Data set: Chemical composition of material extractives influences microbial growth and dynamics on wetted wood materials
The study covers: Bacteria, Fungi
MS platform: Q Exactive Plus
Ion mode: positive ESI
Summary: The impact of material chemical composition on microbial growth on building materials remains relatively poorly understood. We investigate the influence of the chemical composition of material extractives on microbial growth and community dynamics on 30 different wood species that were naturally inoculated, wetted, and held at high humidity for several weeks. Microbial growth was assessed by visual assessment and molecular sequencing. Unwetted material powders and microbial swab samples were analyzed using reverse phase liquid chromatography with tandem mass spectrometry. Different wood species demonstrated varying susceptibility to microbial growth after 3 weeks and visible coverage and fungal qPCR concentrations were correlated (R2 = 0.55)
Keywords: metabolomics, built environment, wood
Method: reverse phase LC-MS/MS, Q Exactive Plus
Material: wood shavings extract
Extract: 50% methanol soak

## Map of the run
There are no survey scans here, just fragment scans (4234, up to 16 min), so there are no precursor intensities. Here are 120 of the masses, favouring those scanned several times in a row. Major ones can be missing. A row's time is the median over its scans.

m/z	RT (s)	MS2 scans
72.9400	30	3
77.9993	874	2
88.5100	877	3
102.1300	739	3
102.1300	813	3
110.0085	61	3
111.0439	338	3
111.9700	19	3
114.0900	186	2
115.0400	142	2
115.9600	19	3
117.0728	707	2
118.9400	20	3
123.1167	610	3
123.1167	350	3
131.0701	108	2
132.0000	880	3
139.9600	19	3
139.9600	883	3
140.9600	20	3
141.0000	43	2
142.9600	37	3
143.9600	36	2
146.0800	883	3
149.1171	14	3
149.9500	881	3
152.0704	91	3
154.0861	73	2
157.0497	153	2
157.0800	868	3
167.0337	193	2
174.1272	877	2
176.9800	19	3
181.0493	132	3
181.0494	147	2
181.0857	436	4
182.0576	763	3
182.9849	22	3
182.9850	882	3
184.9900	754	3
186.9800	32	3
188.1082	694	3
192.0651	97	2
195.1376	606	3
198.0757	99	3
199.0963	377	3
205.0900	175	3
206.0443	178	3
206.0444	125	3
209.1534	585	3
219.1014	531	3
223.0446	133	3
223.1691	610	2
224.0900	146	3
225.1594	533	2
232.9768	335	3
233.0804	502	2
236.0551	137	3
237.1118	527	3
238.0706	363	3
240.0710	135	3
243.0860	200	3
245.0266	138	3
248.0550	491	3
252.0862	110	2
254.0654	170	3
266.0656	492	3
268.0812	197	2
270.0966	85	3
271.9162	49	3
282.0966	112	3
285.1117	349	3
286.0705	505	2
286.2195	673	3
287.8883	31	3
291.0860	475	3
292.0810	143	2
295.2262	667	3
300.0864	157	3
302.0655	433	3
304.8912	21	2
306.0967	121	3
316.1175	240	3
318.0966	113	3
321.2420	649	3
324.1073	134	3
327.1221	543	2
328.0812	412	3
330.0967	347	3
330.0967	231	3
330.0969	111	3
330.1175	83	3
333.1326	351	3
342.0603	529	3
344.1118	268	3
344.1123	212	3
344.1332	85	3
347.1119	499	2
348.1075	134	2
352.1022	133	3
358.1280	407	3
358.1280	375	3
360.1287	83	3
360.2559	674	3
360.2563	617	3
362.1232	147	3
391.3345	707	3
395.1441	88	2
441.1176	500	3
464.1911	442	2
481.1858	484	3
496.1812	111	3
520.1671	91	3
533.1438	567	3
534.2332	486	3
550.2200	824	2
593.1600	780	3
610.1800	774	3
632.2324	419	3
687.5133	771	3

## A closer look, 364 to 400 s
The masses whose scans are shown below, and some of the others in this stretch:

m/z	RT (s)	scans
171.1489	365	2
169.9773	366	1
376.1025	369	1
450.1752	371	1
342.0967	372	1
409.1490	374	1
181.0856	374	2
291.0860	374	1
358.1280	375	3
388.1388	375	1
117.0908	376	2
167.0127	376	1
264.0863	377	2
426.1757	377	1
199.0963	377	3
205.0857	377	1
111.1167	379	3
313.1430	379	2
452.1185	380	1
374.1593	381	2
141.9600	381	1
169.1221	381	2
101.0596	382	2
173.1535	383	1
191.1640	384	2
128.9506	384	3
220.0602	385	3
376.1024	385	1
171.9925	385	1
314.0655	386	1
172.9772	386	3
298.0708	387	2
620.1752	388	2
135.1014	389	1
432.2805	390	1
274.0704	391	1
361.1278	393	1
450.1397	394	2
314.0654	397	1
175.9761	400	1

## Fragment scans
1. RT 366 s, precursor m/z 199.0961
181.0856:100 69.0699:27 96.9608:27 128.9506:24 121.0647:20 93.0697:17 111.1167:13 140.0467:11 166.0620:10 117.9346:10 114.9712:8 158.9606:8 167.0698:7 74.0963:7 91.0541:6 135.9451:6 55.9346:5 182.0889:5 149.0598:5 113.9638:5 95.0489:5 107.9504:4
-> C10H15O4+; most likely C10H14O4 as [M+H]+. No structure assigned. Confidence 0.99.

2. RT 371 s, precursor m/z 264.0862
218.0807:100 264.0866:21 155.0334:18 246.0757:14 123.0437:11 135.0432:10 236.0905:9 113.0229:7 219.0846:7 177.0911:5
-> Assigned ions: 246.0757 C13H12NO4+, 236.0905 C12H14NO4+, 218.0807 C12H12NO3+, 155.0334 C7H7O4+, 135.0432 C8H7O2+, 123.0437 C7H7O2+. C13H14NO5+; most likely C13H13NO5 as [M+H]+. No structure assigned. Confidence 0.85.

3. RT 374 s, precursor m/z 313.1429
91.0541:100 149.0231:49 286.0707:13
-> Peaks explained: 149.0231 C8H5O3+, 91.0541 C7H7+. Benzyl butyl phthalate, CCCCOC(=O)c1ccccc1C(=O)OCc1ccccc1 or a close isomer (C19H20O4, [M+H]+). Confidence 0.97. Class: Benzene and substituted derivatives.
Candidates for C19H20O4 [M+H]+, with the chance of each: Benzyl butyl phthalate, CCCCOC(=O)c1ccccc1C(=O)OCc1ccccc1: 0.48; other: 0.52

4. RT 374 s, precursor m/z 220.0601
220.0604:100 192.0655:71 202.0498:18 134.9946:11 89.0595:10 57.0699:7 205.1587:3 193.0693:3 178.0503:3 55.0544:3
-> Fragment formulas: 202.0498 C11H8NO3+, 192.0655 C10H10NO3+, 178.0503 C9H8NO3+. C11H10NO4+; most likely C11H9NO4 as [M+H]+. No structure assigned. Confidence 0.98.
Candidates for C11H9NO4 [M+H]+, with the chance of each: 4-hydroxy-8-methoxyquinoline-2-carboxylic acid, COc1cccc2c(O)cc(C(=O)O)nc12: 0.44; COc1cc(C(=O)O)nc2c(O)cccc12: 0.06; 6-Methoxykynurenic acid, COc1ccc2[nH]c(C(=O)O)cc(=O)c2c1: 0.06; 7-Methoxy-4-oxo-1,4-dihydroquinoline-2-carboxylic acid, COc1ccc2c(=O)cc(C(=O)O)[nH]c2c1: 0.03; other: 0.41

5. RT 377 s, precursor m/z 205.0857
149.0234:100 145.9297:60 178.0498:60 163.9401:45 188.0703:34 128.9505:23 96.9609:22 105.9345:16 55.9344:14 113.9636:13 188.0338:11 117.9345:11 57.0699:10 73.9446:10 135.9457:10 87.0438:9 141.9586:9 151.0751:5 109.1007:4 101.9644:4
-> Tentatively Monobutyl phthalate, CCCCOC(=O)c1ccccc1C(=O)O or a related isomer (C12H14O4, [M+H-H2O]+). Much of the strong signal is not assigned to this ion.

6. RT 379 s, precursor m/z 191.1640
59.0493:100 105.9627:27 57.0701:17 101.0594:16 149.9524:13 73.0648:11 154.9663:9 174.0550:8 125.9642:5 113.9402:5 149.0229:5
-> C10H23O3+; most likely C10H22O3 as [M+H]+. No structure assigned. Confidence 0.82.
Candidates for C10H22O3 [M+H]+, with the chance of each: 1-(1-butoxypropan-2-yloxy)propan-2-ol, CCCCOCC(C)OCC(C)O: 0.18; 2-(2-butoxypropoxy)propan-1-ol, CCCCOC(C)COC(C)CO: 0.05; other: 0.77

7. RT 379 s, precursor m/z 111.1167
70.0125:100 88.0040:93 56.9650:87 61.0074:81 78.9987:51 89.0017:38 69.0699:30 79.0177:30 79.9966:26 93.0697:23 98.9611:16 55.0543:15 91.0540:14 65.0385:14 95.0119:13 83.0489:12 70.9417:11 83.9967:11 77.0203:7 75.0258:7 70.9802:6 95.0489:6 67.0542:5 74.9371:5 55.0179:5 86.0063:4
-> Best ion formula, uncertain: C8H15+. Possibly formed in the source. Much of the strong signal is not assigned to this ion.

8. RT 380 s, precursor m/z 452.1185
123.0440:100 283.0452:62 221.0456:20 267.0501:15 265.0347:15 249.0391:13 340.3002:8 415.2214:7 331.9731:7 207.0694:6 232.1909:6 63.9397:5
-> Assigned product ions: 283.0452 C12H11O8+, 267.0501 C12H11O7+, 265.0347 C12H9O7+, 123.0440 C7H7O2+. Formula only (level 4): ion C20H22NO11+; adduct uncertain.

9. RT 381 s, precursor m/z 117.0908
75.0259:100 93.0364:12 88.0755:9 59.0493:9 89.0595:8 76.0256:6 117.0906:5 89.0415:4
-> Best ion formula, uncertain: C6H13O2+. Another ion of the same compound would help confirm this. Much of the strong signal is not assigned to this ion.

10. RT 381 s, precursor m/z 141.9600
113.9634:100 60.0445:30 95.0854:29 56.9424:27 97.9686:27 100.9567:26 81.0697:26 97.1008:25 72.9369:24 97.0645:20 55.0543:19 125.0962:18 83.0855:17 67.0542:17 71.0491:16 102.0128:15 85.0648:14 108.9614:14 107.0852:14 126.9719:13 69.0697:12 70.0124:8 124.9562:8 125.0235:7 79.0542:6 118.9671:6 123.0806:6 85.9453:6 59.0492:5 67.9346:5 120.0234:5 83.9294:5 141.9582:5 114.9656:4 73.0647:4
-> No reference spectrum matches. Formula: undetermined.

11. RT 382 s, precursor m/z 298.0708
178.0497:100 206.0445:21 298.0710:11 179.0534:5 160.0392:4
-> C16H12NO5+; most likely C16H11NO5 as [M+H]+. No structure assigned. Confidence 0.99.
Candidates for C16H11NO5 [M+H]+, with the chance of each: O=C(c1ccc(O)c(O)c1)c1nccc2cc(O)c(O)cc12: 0.43; N#CC(=Cc1ccc(O)c(O)c1)C(=O)c1ccc(O)c(O)c1: 0.19; other: 0.38

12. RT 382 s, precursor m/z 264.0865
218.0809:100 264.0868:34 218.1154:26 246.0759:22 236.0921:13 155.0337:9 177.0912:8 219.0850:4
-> Peaks explained: 246.0759 C13H12NO4+, 218.0809 C12H12NO3+. C13H14NO5+; most likely C13H13NO5 as [M+H]+. No structure assigned. Confidence 0.87.

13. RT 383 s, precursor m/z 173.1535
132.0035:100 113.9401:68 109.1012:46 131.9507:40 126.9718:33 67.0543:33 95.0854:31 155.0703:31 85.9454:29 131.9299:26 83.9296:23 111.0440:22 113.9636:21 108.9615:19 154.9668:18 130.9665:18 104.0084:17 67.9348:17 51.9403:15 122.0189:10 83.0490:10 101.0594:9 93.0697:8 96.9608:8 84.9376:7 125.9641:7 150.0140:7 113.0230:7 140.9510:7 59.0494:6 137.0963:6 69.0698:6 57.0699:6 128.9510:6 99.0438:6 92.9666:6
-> C10H21O2+; most likely C10H20O2 as [M+H]+. No structure assigned. Much of the strong signal is not assigned to this ion.

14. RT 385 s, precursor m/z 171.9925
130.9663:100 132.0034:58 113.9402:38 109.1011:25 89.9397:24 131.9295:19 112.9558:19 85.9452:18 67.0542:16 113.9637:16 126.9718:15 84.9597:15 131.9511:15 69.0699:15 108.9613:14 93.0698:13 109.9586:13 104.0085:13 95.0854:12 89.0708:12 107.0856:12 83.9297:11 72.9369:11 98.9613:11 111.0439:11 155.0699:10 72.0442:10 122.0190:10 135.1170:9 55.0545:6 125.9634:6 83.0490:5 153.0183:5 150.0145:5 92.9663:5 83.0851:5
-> Reads as inorganic or metal-containing ion. A better scan would help confirm this. Confidence 0.77.

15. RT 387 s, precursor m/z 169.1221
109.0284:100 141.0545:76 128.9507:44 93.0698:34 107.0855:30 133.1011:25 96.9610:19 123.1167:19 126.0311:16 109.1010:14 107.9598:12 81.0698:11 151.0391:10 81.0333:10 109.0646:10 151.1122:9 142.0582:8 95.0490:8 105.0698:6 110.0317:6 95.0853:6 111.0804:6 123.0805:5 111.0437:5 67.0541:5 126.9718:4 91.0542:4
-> Fragment formulas: 133.1011 C10H13+, 123.1167 C9H15+, 109.1010 C8H13+, 107.0855 C8H11+, 93.0698 C7H9+, 81.0698 C6H9+. C10H17O2+; most likely C10H16O2 as [M+H]+. No structure assigned. Much of the strong signal is not assigned to this ion.

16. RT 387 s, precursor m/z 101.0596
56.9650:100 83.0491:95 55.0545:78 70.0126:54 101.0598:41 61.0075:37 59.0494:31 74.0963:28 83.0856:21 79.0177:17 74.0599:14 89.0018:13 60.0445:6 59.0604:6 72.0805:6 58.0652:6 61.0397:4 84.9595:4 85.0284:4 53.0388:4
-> C5H9O2+; most likely C5H8O2 as [M+H]+. No structure assigned.

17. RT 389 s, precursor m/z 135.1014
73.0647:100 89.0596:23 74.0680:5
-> [M+H]+ of C6H14O3, probably 2-(2-Ethoxyethoxy)ethanol, CCOCCOCCO. Confidence 0.80.
Candidates for C6H14O3 [M+H]+, with the chance of each: 2-(2-Ethoxyethoxy)ethanol, CCOCCOCCO: 0.80; other: 0.20

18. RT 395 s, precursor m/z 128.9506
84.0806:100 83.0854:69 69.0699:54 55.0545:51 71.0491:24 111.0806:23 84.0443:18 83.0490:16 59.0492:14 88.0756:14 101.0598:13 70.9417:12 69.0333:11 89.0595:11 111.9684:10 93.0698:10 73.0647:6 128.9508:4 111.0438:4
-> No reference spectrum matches. Formula: undetermined.

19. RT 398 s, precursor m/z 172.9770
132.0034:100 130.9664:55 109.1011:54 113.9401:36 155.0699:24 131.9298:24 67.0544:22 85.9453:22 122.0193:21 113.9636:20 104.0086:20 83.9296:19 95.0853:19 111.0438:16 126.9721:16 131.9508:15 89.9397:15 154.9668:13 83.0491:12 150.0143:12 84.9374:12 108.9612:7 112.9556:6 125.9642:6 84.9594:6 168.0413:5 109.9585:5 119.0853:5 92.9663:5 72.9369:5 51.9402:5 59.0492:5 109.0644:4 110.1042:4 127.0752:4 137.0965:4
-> Probably not a sample metabolite as such: iron adduct ion, FeC4H7NO3+. Confidence 0.96.

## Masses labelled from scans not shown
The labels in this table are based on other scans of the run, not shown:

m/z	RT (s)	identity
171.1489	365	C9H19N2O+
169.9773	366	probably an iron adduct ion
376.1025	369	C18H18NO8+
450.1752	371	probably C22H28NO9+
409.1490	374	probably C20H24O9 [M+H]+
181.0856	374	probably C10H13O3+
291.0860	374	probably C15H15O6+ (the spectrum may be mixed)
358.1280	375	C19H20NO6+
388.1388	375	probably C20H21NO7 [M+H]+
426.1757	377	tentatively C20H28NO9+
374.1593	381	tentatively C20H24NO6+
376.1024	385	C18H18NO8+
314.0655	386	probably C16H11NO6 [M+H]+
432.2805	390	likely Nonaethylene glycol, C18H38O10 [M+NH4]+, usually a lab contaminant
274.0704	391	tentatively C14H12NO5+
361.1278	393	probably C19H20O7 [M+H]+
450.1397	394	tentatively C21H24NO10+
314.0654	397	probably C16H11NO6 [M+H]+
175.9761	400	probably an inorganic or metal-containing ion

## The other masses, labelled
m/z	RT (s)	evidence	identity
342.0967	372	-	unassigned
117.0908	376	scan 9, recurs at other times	tentatively C6H13O2+ (the spectrum may be mixed) (perhaps background, or a peak's tail)
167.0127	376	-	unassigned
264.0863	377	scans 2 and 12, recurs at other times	probably C13H13NO5 [M+H]+ (perhaps background, or a peak's tail)
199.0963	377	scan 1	probably C10H14O4 [M+H]+
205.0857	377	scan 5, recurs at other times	tentatively Monobutyl phthalate or an isomer, C12H14O4 [M+H-H2O]+ (the spectrum may be mixed), usually a lab contaminant (perhaps background, or a peak's tail)
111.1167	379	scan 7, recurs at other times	tentatively C8H15+ (the spectrum may be mixed) (perhaps background, or a peak's tail)
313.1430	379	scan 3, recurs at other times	Benzyl butyl phthalate or an isomer, C19H20O4 [M+H]+, usually a lab contaminant (perhaps background, or a peak's tail)
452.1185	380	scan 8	C20H22NO11+
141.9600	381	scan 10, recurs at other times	unassigned (perhaps background, or a peak's tail)
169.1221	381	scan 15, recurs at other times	probably C10H16O2 [M+H]+ (the spectrum may be mixed) (perhaps background, or a peak's tail)
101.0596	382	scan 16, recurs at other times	probably C5H8O2 [M+H]+ (perhaps background, or a peak's tail)
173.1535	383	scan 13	probably C10H20O2 [M+H]+ (the spectrum may be mixed)
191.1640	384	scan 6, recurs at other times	probably C10H22O3 [M+H]+ (perhaps background, or a peak's tail)
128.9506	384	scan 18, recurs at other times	unassigned (perhaps background, or a peak's tail)
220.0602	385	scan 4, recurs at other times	probably C11H9NO4 [M+H]+ (perhaps background, or a peak's tail)
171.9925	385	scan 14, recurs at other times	probably an inorganic or metal-containing ion (perhaps background, or a peak's tail)
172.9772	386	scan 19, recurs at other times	probably an iron adduct ion (perhaps background, or a peak's tail)
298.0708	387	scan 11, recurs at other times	probably C16H11NO5 [M+H]+ (perhaps background, or a peak's tail)
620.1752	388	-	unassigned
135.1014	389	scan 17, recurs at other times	likely 2-(2-Ethoxyethoxy)ethanol, C6H14O3 [M+H]+, usually a lab contaminant (perhaps background, or a peak's tail)